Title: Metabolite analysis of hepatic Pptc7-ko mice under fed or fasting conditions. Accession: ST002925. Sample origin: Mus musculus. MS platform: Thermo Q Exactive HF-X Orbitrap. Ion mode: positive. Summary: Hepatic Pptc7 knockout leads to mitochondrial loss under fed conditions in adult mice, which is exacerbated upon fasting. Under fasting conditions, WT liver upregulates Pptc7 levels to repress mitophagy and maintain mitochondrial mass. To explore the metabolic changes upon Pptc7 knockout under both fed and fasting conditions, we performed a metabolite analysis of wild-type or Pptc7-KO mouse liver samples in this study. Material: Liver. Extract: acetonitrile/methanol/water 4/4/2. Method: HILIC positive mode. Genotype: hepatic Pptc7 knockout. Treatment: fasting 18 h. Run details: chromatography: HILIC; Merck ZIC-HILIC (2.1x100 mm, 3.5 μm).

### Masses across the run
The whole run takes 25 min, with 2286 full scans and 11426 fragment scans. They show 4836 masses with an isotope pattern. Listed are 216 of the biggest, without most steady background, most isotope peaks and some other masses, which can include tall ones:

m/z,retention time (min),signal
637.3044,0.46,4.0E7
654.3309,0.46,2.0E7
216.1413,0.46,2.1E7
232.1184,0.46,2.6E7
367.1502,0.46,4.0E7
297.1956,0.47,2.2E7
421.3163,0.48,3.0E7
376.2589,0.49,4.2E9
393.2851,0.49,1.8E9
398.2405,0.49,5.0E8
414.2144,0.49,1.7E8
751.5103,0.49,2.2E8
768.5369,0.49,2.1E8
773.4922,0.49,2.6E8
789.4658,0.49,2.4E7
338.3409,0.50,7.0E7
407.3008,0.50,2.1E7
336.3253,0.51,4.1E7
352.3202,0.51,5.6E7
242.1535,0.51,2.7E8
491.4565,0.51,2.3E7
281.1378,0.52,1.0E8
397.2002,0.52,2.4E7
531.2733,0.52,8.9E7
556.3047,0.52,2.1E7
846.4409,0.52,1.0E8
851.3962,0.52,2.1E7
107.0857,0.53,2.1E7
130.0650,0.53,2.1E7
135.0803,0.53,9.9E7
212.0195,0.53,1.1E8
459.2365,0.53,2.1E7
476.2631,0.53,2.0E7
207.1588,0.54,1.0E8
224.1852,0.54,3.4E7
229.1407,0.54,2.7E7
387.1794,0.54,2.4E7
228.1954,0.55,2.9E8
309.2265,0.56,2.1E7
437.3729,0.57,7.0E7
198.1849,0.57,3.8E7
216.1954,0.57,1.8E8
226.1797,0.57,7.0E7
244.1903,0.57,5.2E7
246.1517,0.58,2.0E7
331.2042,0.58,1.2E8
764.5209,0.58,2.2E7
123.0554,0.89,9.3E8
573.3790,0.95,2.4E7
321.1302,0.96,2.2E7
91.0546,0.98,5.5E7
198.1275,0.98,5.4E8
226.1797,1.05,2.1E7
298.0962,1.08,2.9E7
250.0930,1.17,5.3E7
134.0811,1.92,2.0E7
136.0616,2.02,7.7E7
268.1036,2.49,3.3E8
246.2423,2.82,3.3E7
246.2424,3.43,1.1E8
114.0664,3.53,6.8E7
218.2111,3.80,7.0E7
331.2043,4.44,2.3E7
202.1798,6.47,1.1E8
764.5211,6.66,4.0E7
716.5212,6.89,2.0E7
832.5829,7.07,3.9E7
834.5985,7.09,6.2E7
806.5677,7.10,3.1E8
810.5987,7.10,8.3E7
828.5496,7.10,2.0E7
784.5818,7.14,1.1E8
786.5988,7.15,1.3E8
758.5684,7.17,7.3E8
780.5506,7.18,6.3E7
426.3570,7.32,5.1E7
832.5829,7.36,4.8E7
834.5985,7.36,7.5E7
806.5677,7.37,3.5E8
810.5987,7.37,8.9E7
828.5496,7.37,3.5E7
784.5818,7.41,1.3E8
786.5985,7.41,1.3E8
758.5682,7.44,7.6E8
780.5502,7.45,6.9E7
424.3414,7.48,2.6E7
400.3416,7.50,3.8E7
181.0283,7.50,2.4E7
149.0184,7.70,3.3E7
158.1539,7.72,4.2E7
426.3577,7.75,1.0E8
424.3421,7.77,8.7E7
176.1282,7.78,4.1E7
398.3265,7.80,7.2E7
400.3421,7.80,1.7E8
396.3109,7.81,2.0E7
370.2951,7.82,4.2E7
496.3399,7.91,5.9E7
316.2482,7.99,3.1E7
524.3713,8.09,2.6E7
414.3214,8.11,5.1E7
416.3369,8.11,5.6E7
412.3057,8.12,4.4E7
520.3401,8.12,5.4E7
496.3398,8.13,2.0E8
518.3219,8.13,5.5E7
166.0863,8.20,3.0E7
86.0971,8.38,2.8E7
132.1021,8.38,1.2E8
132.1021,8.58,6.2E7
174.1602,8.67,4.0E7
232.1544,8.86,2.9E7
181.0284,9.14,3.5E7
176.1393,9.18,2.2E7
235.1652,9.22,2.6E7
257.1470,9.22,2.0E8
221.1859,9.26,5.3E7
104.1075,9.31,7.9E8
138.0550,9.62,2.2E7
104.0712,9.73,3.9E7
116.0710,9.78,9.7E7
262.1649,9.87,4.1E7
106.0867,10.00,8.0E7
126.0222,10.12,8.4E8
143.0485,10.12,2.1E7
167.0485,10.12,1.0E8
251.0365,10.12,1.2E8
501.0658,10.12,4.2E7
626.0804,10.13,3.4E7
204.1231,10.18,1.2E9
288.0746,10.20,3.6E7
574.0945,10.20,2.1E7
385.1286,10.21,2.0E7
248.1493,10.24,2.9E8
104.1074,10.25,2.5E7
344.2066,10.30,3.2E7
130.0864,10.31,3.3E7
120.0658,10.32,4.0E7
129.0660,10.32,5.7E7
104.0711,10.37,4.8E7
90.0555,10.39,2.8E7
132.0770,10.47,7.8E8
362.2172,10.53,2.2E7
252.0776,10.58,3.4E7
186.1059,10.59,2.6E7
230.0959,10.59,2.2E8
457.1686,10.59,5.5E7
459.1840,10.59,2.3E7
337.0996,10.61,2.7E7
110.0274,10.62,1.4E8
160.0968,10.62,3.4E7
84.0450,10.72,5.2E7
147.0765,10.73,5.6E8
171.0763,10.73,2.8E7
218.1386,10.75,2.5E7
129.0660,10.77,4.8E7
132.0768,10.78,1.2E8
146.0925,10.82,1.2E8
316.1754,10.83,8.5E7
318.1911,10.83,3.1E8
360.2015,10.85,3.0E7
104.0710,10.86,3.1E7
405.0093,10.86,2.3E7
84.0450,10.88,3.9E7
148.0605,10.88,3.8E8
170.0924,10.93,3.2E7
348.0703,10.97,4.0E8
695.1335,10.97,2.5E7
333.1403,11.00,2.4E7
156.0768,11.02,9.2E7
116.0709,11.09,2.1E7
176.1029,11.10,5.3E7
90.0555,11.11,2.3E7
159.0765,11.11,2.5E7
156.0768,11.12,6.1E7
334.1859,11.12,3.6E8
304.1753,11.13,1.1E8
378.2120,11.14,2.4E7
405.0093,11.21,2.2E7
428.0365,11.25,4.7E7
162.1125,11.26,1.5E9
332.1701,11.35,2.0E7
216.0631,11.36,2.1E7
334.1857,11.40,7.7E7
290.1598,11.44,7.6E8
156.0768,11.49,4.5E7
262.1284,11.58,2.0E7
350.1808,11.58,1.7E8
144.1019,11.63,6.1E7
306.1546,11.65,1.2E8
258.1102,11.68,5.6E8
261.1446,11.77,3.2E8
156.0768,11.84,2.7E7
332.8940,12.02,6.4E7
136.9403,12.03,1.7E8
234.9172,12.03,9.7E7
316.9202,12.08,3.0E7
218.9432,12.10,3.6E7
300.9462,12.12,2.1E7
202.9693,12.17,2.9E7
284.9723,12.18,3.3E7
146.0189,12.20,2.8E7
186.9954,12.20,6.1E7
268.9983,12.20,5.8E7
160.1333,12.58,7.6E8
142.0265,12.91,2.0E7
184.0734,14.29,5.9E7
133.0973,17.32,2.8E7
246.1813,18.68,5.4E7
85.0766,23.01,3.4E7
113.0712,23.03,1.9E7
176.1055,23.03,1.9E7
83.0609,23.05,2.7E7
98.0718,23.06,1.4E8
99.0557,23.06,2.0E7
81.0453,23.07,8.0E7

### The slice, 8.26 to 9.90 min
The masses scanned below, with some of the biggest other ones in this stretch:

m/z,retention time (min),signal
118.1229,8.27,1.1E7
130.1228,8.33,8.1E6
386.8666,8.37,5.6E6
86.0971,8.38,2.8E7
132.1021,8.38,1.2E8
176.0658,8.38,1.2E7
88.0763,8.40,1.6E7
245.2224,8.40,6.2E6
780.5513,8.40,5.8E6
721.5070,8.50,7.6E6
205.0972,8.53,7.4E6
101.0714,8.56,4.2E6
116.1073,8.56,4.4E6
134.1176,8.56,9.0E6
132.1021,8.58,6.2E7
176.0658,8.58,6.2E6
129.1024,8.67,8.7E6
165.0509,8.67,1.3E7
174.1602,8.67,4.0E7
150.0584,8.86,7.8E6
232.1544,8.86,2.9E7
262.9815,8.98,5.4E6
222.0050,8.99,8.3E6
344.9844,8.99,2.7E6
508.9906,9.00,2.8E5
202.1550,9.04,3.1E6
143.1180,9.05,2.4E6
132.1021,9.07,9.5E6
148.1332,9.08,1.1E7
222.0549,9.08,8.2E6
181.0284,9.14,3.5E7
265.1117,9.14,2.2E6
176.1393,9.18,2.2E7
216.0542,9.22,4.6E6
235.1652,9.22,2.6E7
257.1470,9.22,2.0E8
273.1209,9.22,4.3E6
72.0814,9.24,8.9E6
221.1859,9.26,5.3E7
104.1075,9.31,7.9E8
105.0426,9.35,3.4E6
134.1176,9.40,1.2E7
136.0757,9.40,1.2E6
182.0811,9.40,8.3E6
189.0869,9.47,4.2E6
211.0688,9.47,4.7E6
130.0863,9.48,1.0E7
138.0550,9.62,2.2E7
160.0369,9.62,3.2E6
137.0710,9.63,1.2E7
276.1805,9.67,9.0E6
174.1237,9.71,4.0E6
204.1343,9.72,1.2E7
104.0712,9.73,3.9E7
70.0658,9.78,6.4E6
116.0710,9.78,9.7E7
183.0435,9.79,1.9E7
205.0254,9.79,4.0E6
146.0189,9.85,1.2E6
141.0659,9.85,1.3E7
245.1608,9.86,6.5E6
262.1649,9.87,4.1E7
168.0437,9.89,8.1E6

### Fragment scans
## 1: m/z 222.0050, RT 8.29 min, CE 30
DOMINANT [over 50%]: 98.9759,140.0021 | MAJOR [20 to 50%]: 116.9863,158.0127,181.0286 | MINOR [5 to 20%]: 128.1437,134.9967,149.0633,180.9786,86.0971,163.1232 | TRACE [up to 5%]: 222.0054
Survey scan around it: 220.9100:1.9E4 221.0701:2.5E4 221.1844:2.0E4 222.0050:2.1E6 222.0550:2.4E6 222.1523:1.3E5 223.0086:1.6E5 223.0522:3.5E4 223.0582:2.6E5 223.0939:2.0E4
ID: Likely calcium adduct ion: CaC6H9NO4Na+. The spectrum may be mixed.

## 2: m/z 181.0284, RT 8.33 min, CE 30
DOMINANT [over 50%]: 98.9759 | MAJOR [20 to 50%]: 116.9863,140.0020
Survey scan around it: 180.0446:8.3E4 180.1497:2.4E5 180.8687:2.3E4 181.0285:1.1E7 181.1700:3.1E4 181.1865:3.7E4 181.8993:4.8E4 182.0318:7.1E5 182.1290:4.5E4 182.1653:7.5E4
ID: Likely calcium adduct ion: CaC6H9N2O2+.

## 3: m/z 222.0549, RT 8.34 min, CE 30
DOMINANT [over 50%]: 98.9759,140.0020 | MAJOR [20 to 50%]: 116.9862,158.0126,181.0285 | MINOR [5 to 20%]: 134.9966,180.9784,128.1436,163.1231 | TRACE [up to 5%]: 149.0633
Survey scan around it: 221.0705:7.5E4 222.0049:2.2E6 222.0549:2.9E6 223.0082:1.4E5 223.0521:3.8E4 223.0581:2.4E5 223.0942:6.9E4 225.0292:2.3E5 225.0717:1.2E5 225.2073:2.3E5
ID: Likely calcium adduct ion: CaC8H12N3O2+.

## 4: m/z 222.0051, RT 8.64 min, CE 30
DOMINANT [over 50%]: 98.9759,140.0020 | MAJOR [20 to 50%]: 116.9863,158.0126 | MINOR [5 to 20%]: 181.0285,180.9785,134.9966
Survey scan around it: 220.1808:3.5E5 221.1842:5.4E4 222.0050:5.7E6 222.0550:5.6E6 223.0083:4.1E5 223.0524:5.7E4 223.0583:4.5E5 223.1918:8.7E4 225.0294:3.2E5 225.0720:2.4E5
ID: Likely calcium adduct ion: CaC5H10O7+.

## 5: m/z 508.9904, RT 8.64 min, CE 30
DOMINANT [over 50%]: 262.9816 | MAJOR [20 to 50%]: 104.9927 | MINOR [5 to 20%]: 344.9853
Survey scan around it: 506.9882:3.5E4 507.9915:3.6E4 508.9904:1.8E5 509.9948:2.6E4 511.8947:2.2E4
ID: Likely inorganic or metal-containing ion.

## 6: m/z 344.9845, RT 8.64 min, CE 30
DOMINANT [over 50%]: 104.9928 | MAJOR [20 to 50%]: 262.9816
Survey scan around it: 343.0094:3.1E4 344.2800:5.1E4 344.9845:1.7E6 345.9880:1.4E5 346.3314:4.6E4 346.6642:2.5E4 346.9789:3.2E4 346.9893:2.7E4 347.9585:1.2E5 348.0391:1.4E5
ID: Ranked ion formulas (unconfirmed): C7H7N4NaO9P+ 0.13. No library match.

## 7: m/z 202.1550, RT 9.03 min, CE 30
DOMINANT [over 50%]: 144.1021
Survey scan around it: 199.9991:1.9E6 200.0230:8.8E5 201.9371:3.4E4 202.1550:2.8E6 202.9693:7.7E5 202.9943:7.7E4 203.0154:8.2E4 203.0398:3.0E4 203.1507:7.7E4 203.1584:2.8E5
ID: Composition C9H20N3O2+; not identified further.
Annotated peaks: m/z 144.1021 C7H14NO2+

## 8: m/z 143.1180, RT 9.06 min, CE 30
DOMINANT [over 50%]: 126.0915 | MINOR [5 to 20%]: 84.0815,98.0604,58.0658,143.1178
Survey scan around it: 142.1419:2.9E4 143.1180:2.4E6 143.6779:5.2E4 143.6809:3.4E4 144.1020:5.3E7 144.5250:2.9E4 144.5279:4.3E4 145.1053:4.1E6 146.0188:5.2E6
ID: Composition C7H15N2O+; not identified further.
Annotated peaks: m/z 143.1178 C7H15N2O+ (precursor); m/z 126.0915 C7H12NO+; m/z 98.0604 C5H8NO+; m/z 84.0815 C5H10N+; m/z 58.0658 C3H8N+

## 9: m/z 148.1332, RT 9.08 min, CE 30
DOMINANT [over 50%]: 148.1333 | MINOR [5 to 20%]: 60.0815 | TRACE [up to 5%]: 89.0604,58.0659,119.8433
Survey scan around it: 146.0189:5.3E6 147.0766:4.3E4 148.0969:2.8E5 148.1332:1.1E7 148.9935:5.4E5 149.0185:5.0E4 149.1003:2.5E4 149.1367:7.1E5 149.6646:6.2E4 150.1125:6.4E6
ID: Composition C7H18NO2+; not identified further. Likely class: Organonitrogen compounds.
Chance of each structure for C7H18NO2 [M]+: 0.14 2-(2-hydroxyethoxy)ethyl-trimethylazanium, C[N+](C)(C)CCOCCO; 0.08 CC(O)C(O)C[N+](C)(C)C (in silico); 0.05 2,4-dihydroxybutyl(trimethyl)azanium, C[N+](C)(C)CC(O)CCO; 0.73 something else
Annotated peaks: m/z 148.1333 C7H18NO2+ (precursor); m/z 60.0815 C3H10N+; m/z 58.0659 C3H8N+

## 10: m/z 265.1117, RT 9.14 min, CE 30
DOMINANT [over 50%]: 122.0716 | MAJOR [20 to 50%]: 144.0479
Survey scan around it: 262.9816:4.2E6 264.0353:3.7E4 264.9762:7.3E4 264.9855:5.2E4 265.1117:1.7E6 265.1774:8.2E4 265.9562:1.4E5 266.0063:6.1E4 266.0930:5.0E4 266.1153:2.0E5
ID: Composition C12H17N4OS+; not identified further.
Annotated peaks: m/z 144.0479 C6H10NOS+; m/z 122.0716 C6H8N3+

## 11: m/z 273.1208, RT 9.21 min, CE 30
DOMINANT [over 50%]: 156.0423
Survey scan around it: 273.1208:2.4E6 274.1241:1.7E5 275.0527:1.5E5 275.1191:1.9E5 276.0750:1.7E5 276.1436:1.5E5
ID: Composition C10H22KN2O4+; not identified further. Another ion of the same compound would help confirm this.
Annotated peaks: m/z 156.0423 C5H11KNO2+

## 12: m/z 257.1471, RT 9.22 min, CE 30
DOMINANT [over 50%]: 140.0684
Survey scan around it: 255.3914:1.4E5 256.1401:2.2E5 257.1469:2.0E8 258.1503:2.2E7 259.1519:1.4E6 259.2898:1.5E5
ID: Appears at about the same time as scan 11, and together they fit one molecule, C10H22N2O4, as [M+K]+ there and [M+Na]+ here. The ion is then C10H22N2NaO4+.
Annotated peaks: m/z 140.0684 C5H11NNaO2+

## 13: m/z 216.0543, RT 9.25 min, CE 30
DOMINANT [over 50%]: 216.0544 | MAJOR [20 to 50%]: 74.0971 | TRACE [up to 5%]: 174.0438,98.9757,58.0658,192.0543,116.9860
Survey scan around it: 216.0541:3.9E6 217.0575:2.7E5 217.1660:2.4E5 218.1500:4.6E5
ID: Precursor loses C2H2O to 174.0438. Low-mass fragments fit 74.0971 C4H12N+, 58.0658 C3H8N+. No confident formula. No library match.

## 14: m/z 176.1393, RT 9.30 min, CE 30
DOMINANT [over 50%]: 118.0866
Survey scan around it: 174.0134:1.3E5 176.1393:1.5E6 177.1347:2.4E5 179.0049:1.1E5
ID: Composition C7H18N3O2+; not identified further.
Annotated peaks: m/z 118.0866 C5H12NO2+

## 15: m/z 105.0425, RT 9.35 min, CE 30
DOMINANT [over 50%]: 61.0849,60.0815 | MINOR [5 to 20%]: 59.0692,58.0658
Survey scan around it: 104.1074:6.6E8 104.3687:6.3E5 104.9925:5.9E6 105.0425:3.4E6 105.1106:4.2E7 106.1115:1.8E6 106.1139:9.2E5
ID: Ion formula probably C4H6N2Na+. Another ion of the same compound would help confirm this. The spectrum may be mixed.

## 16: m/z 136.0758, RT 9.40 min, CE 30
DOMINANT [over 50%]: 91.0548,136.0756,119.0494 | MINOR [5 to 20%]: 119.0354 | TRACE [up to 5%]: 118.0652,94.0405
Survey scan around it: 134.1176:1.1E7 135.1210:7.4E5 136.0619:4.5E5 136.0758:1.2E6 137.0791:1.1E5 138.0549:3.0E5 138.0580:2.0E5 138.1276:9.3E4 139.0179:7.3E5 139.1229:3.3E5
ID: Composition C8H10NO+; not identified further. Possibly formed in the source.
Annotated peaks: m/z 136.0756 C8H10NO+ (precursor); m/z 119.0494 C8H7O+; m/z 118.0652 C8H8N+; m/z 91.0548 C7H7+

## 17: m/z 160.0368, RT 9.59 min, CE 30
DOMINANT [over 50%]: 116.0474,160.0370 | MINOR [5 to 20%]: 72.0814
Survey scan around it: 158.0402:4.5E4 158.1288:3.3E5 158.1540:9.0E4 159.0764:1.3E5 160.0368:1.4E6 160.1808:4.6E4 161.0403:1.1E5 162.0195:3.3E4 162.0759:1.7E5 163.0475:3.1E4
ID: Ion C7H7NNaO2+, likely [M+Na]+ of C7H7NO2; structure open.
Chance of each structure for C7H7NO2 [M+Na]+: 0.14 2-Pyridylacetic acid, O=C(O)Cc1ccccn1; 0.03 6-methylpyridine-2-carboxylic acid, Cc1cccc(C(=O)O)n1; 0.83 something else
Annotated peaks: m/z 160.0370 C7H7NNaO2+ (precursor); m/z 116.0474 C6H7NNa+

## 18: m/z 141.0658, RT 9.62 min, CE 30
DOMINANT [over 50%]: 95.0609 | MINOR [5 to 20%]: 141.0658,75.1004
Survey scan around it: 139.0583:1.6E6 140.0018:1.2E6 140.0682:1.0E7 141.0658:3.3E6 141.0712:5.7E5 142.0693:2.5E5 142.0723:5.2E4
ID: Ion C6H9N2O2+, likely [M+H]+ of C6H8N2O2; structure open.
Chance of each structure for C6H8N2O2 [M+H]+: 0.13 Methylimidazoleacetic acid, Cn1cnc(CC(=O)O)c1; 0.87 something else
Annotated peaks: m/z 141.0658 C6H9N2O2+ (precursor); m/z 95.0609 C5H7N2+

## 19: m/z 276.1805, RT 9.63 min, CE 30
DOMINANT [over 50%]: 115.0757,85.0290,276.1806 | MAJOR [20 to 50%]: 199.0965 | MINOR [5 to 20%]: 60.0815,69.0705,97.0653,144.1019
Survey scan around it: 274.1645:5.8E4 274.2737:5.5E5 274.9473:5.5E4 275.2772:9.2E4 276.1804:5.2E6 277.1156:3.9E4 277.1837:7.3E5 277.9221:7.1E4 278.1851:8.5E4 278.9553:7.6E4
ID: CAR 6:0;O, C13H25NO5, [M+H]+; acylcarnitine by its class-specific fragments. Only the carbons, unsaturation and extra oxygens of the chain are known.
Annotated peaks: m/z 276.1806 C13H26NO5+ (precursor); m/z 199.0965 C10H15O4+; m/z 144.1019 C7H14NO2+; m/z 115.0757 C6H11O2+; m/z 97.0653 C6H9O+; m/z 85.0290 C4H5O2+; m/z 69.0705 C5H9+; m/z 60.0815 C3H10N+

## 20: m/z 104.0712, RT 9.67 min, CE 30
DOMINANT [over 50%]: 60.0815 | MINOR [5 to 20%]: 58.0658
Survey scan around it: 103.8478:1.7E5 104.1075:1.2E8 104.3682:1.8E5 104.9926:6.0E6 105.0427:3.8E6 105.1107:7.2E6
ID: Ion C4H10NO2+, likely [M+H]+ of C4H9NO2; structure open. The spectrum may be mixed.
Annotated peaks: m/z 60.0815 C3H10N+; m/z 58.0658 C3H8N+

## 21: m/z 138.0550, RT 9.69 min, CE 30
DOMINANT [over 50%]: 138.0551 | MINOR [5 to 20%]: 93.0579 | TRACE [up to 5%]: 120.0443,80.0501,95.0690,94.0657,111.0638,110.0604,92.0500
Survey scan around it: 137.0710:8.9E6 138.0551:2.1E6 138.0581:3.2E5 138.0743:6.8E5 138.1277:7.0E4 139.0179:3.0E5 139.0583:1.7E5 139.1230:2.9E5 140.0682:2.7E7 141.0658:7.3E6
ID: Comes out with scan 17, and together they fit one molecule, C7H7NO2, as [M+Na]+ there and [M+H]+ here. C7H7NO2, [M+H]+: 3-Pyridylacetic acid or an isomer (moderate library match). O=C(O)Cc1cccnc1.
Annotated peaks: m/z 138.0551 C7H8NO2+ (precursor); m/z 120.0443 C7H6NO+; m/z 110.0604 C6H8NO+; m/z 94.0657 C6H8N+; m/z 93.0579 C6H7N+•; m/z 92.0500 C6H6N+

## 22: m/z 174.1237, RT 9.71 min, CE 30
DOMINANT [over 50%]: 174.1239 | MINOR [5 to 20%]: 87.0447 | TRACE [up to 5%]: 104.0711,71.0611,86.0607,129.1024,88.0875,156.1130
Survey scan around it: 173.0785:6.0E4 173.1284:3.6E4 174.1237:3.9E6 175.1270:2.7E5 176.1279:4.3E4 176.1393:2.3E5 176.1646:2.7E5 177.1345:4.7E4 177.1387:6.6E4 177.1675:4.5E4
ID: Ion C7H16N3O2+, likely [M+H]+ of C7H15N3O2; structure open.
Chance of each structure for C7H15N3O2 [M+H]+: 0.14 4-[[amino(dimethylamino)methylidene]amino]butanoic acid, CN(C)C(N)=NCCCC(=O)O; 0.86 something else
Annotated peaks: m/z 174.1239 C7H16N3O2+ (precursor); m/z 156.1130 C7H14N3O+; m/z 129.1024 C6H13N2O+; m/z 104.0711 C4H10NO2+; m/z 88.0875 C3H10N3+; m/z 87.0447 C4H7O2+; m/z 86.0607 C4H8NO+; m/z 71.0611 C3H7N2+

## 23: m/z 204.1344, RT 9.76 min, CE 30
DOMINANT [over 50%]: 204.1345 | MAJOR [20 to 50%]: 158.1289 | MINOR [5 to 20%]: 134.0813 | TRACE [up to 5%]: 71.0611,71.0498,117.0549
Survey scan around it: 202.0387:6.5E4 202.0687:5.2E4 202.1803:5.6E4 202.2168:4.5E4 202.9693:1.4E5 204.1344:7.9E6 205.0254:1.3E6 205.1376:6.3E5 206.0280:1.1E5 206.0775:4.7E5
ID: Ion C8H18N3O3+, likely [M+H]+ of C8H17N3O3; structure open.
Chance of each structure for C8H17N3O3 [M+H]+: 0.22 CN=C(NC)NCCCC(O)C(=O)O (in silico); 0.78 something else
Annotated peaks: m/z 204.1345 C8H18N3O3+ (precursor); m/z 158.1289 C7H16N3O+; m/z 134.0813 C5H12NO3+; m/z 117.0549 C5H9O3+; m/z 71.0611 C3H7N2+; m/z 71.0498 C4H7O+

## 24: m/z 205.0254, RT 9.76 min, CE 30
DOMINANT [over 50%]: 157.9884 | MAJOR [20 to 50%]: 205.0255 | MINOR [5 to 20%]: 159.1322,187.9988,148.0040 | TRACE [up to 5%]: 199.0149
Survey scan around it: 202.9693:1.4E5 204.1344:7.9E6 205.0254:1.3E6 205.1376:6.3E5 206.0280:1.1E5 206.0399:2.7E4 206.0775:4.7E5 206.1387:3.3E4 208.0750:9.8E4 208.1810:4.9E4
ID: Tentatively 2-[(2-aminoacetyl)amino]ethanesulfonic acid, NCC(=O)NCCS(=O)(=O)O (C4H10N2O4S, [M+Na]+).
Chance of each structure for C4H10N2O4S [M+Na]+: 0.70 2-[(2-aminoacetyl)amino]ethanesulfonic acid, NCC(=O)NCCS(=O)(=O)O; 0.30 something else
Annotated peaks: m/z 205.0255 C4H10N2NaO4S+ (precursor); m/z 187.9988 C4H7NNaO4S+; m/z 157.9884 C3H5NNaO3S+; m/z 148.0040 C2H7NNaO3S+

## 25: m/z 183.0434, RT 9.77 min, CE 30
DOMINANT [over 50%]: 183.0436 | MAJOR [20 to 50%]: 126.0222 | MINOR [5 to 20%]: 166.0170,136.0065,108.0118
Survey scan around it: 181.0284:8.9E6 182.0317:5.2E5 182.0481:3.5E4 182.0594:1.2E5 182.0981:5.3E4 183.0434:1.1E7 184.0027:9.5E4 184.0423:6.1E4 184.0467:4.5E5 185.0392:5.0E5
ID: Appears at about the same time as scan 24, and the two masses fit one molecule, C4H10N2O4S, as [M+Na]+ there and [M+H]+ here. So this ion is probably C4H11N2O4S+.
Chance of each structure for C4H10N2O4S [M+H]+: 0.46 2-[(2-aminoacetyl)amino]ethanesulfonic acid, NCC(=O)NCCS(=O)(=O)O; 0.54 something else
Annotated peaks: m/z 183.0436 C4H11N2O4S+ (precursor); m/z 166.0170 C4H8NO4S+; m/z 136.0065 C3H6NO3S+; m/z 126.0222 C2H8NO3S+; m/z 108.0118 C2H6NO2S+

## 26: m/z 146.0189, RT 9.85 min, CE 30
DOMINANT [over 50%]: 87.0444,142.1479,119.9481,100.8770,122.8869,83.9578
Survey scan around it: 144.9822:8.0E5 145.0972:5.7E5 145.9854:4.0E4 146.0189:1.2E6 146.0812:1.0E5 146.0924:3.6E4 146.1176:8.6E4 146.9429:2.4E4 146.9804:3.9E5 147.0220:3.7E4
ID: Likely inorganic or metal-containing ion.

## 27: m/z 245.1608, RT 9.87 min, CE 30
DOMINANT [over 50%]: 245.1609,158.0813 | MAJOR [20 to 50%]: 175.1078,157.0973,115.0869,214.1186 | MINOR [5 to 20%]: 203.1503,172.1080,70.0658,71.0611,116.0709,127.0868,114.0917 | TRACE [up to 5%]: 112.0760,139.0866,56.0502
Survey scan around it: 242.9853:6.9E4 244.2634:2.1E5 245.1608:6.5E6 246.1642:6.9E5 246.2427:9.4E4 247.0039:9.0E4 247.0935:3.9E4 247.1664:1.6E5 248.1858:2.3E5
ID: Ion C10H21N4O3+, likely [M+H]+ of C10H20N4O3; structure open.
Chance of each structure for C10H20N4O3 [M+H]+: 0.22 CN=C(NC)NCCCC(NC(C)=O)C(=O)O (in silico); 0.78 something else
Annotated peaks: m/z 245.1609 C10H21N4O3+ (precursor); m/z 214.1186 C9H16N3O3+; m/z 203.1503 C8H19N4O2+; m/z 175.1078 C7H15N2O3+; m/z 172.1080 C7H14N3O2+; m/z 158.0813 C7H12NO3+; m/z 157.0973 C7H13N2O2+; m/z 139.0866 C7H11N2O+; m/z 127.0868 C6H11N2O+; m/z 116.0709 C5H10NO2+; m/z 115.0869 C5H11N2O+; m/z 114.0917 C6H12NO+; m/z 112.0760 C6H10NO+; m/z 71.0611 C3H7N2+; m/z 70.0658 C4H8N+; m/z 56.0502 C3H6N+

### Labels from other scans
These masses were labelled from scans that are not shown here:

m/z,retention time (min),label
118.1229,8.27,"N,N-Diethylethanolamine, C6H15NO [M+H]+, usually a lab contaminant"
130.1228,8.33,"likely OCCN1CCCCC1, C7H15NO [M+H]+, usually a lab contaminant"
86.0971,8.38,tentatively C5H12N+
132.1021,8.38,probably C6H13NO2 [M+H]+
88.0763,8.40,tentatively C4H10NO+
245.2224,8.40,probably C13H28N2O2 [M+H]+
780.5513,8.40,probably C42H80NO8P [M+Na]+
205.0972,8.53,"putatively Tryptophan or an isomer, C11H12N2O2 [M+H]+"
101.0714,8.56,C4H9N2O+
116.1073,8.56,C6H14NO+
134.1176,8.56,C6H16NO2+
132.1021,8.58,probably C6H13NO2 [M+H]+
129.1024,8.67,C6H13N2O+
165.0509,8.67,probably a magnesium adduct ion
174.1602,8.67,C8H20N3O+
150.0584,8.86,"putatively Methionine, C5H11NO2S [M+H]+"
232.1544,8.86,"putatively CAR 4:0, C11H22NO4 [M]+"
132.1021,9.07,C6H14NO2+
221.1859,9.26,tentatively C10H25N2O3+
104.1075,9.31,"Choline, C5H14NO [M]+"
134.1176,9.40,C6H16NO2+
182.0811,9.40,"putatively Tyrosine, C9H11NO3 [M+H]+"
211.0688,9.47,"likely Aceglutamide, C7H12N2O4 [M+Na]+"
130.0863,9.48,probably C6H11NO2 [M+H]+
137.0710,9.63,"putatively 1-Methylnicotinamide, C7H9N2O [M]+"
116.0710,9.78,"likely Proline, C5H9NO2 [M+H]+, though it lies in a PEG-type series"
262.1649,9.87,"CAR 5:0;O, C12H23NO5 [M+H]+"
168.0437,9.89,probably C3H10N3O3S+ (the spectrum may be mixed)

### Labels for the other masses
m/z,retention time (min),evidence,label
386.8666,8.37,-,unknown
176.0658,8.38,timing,probably [M+2Na-H]+ of the molecule that gives 132.1021 (C6H13NO2)
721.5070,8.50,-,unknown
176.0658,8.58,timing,probably [M+2Na-H]+ of the molecule that gives 132.1021 (C6H13NO2)
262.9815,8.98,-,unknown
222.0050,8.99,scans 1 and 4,probably a calcium adduct ion
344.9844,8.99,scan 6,unknown
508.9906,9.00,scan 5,probably an inorganic or metal-containing ion
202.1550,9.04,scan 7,C9H20N3O2+
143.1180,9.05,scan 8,C7H15N2O+
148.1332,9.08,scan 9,C7H18NO2+
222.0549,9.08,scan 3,probably a calcium adduct ion
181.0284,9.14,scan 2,probably a calcium adduct ion
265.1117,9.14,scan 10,C12H17N4OS+
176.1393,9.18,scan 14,C7H18N3O2+
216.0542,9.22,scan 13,unknown
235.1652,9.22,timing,probably [M+H]+ of the molecule that gives 257.1470 (C10H22N2O4)
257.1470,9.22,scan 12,"C10H22N2NaO4+, which with 235.1652 and 273.1209 fits [M+Na]+ of C10H22N2O4"
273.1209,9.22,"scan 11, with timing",probably [M+K]+ of the molecule that gives 257.1470 (C10H22N2O4)
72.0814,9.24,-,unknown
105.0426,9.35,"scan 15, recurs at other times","tentatively C4H6N2Na+ (the spectrum may be mixed) (perhaps background, or a peak's tail)"
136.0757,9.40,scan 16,C8H10NO+
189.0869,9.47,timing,probably [M+H]+ of the molecule that gives 211.0688 (likely Aceglutamide)
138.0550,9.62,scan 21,"tentatively 3-Pyridylacetic acid or an isomer, C7H7NO2 [M+H]+"
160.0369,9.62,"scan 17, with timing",probably [M+Na]+ of the molecule that gives 138.0550 (tentatively 3-Pyridylacetic acid or an isomer)
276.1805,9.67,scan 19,"CAR 6:0;O, C13H25NO5 [M+H]+"
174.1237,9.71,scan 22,probably C7H15N3O2 [M+H]+
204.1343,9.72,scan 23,probably C8H17N3O3 [M+H]+
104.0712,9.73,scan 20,probably C4H9NO2 [M+H]+ (the spectrum may be mixed)
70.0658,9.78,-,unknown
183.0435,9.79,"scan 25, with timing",probably [M+H]+ of the molecule that gives 205.0254 (tentatively 2-[(2-aminoacetyl)amino]ethanesulfonic acid)
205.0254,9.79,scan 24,"tentatively 2-[(2-aminoacetyl)amino]ethanesulfonic acid, C4H10N2O4S [M+Na]+"
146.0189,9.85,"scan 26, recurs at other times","probably an inorganic or metal-containing ion (perhaps background, or a peak's tail)"
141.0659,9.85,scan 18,probably C6H8N2O2 [M+H]+
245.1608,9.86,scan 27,probably C10H20N4O3 [M+H]+

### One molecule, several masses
- At 8.38 min, 2 masses probably come from one molecule, C6H13NO2: 132.1021 [M+H]+ and 176.0658 [M+2Na-H]+.
- At 8.58 min, 2 masses probably come from one molecule, C6H13NO2: 132.1021 [M+H]+ and 176.0658 [M+2Na-H]+.
- At 9.22 min, 3 masses probably come from one molecule, C10H22N2O4: 257.1470 [M+Na]+, 235.1652 [M+H]+ and 273.1209 [M+K]+.
- At 9.47 min, 2 masses probably come from one molecule, likely Aceglutamide (C7H12N2O4): 211.0688 [M+Na]+ and 189.0869 [M+H]+.
- At 9.62 min, 2 masses probably come from one molecule, tentatively 3-Pyridylacetic acid or an isomer (C7H7NO2): 138.0550 [M+H]+ and 160.0369 [M+Na]+.
- At 9.79 min, 2 masses probably come from one molecule, tentatively 2-[(2-aminoacetyl)amino]ethanesulfonic acid (C4H10N2O4S): 205.0254 [M+Na]+ and 183.0435 [M+H]+.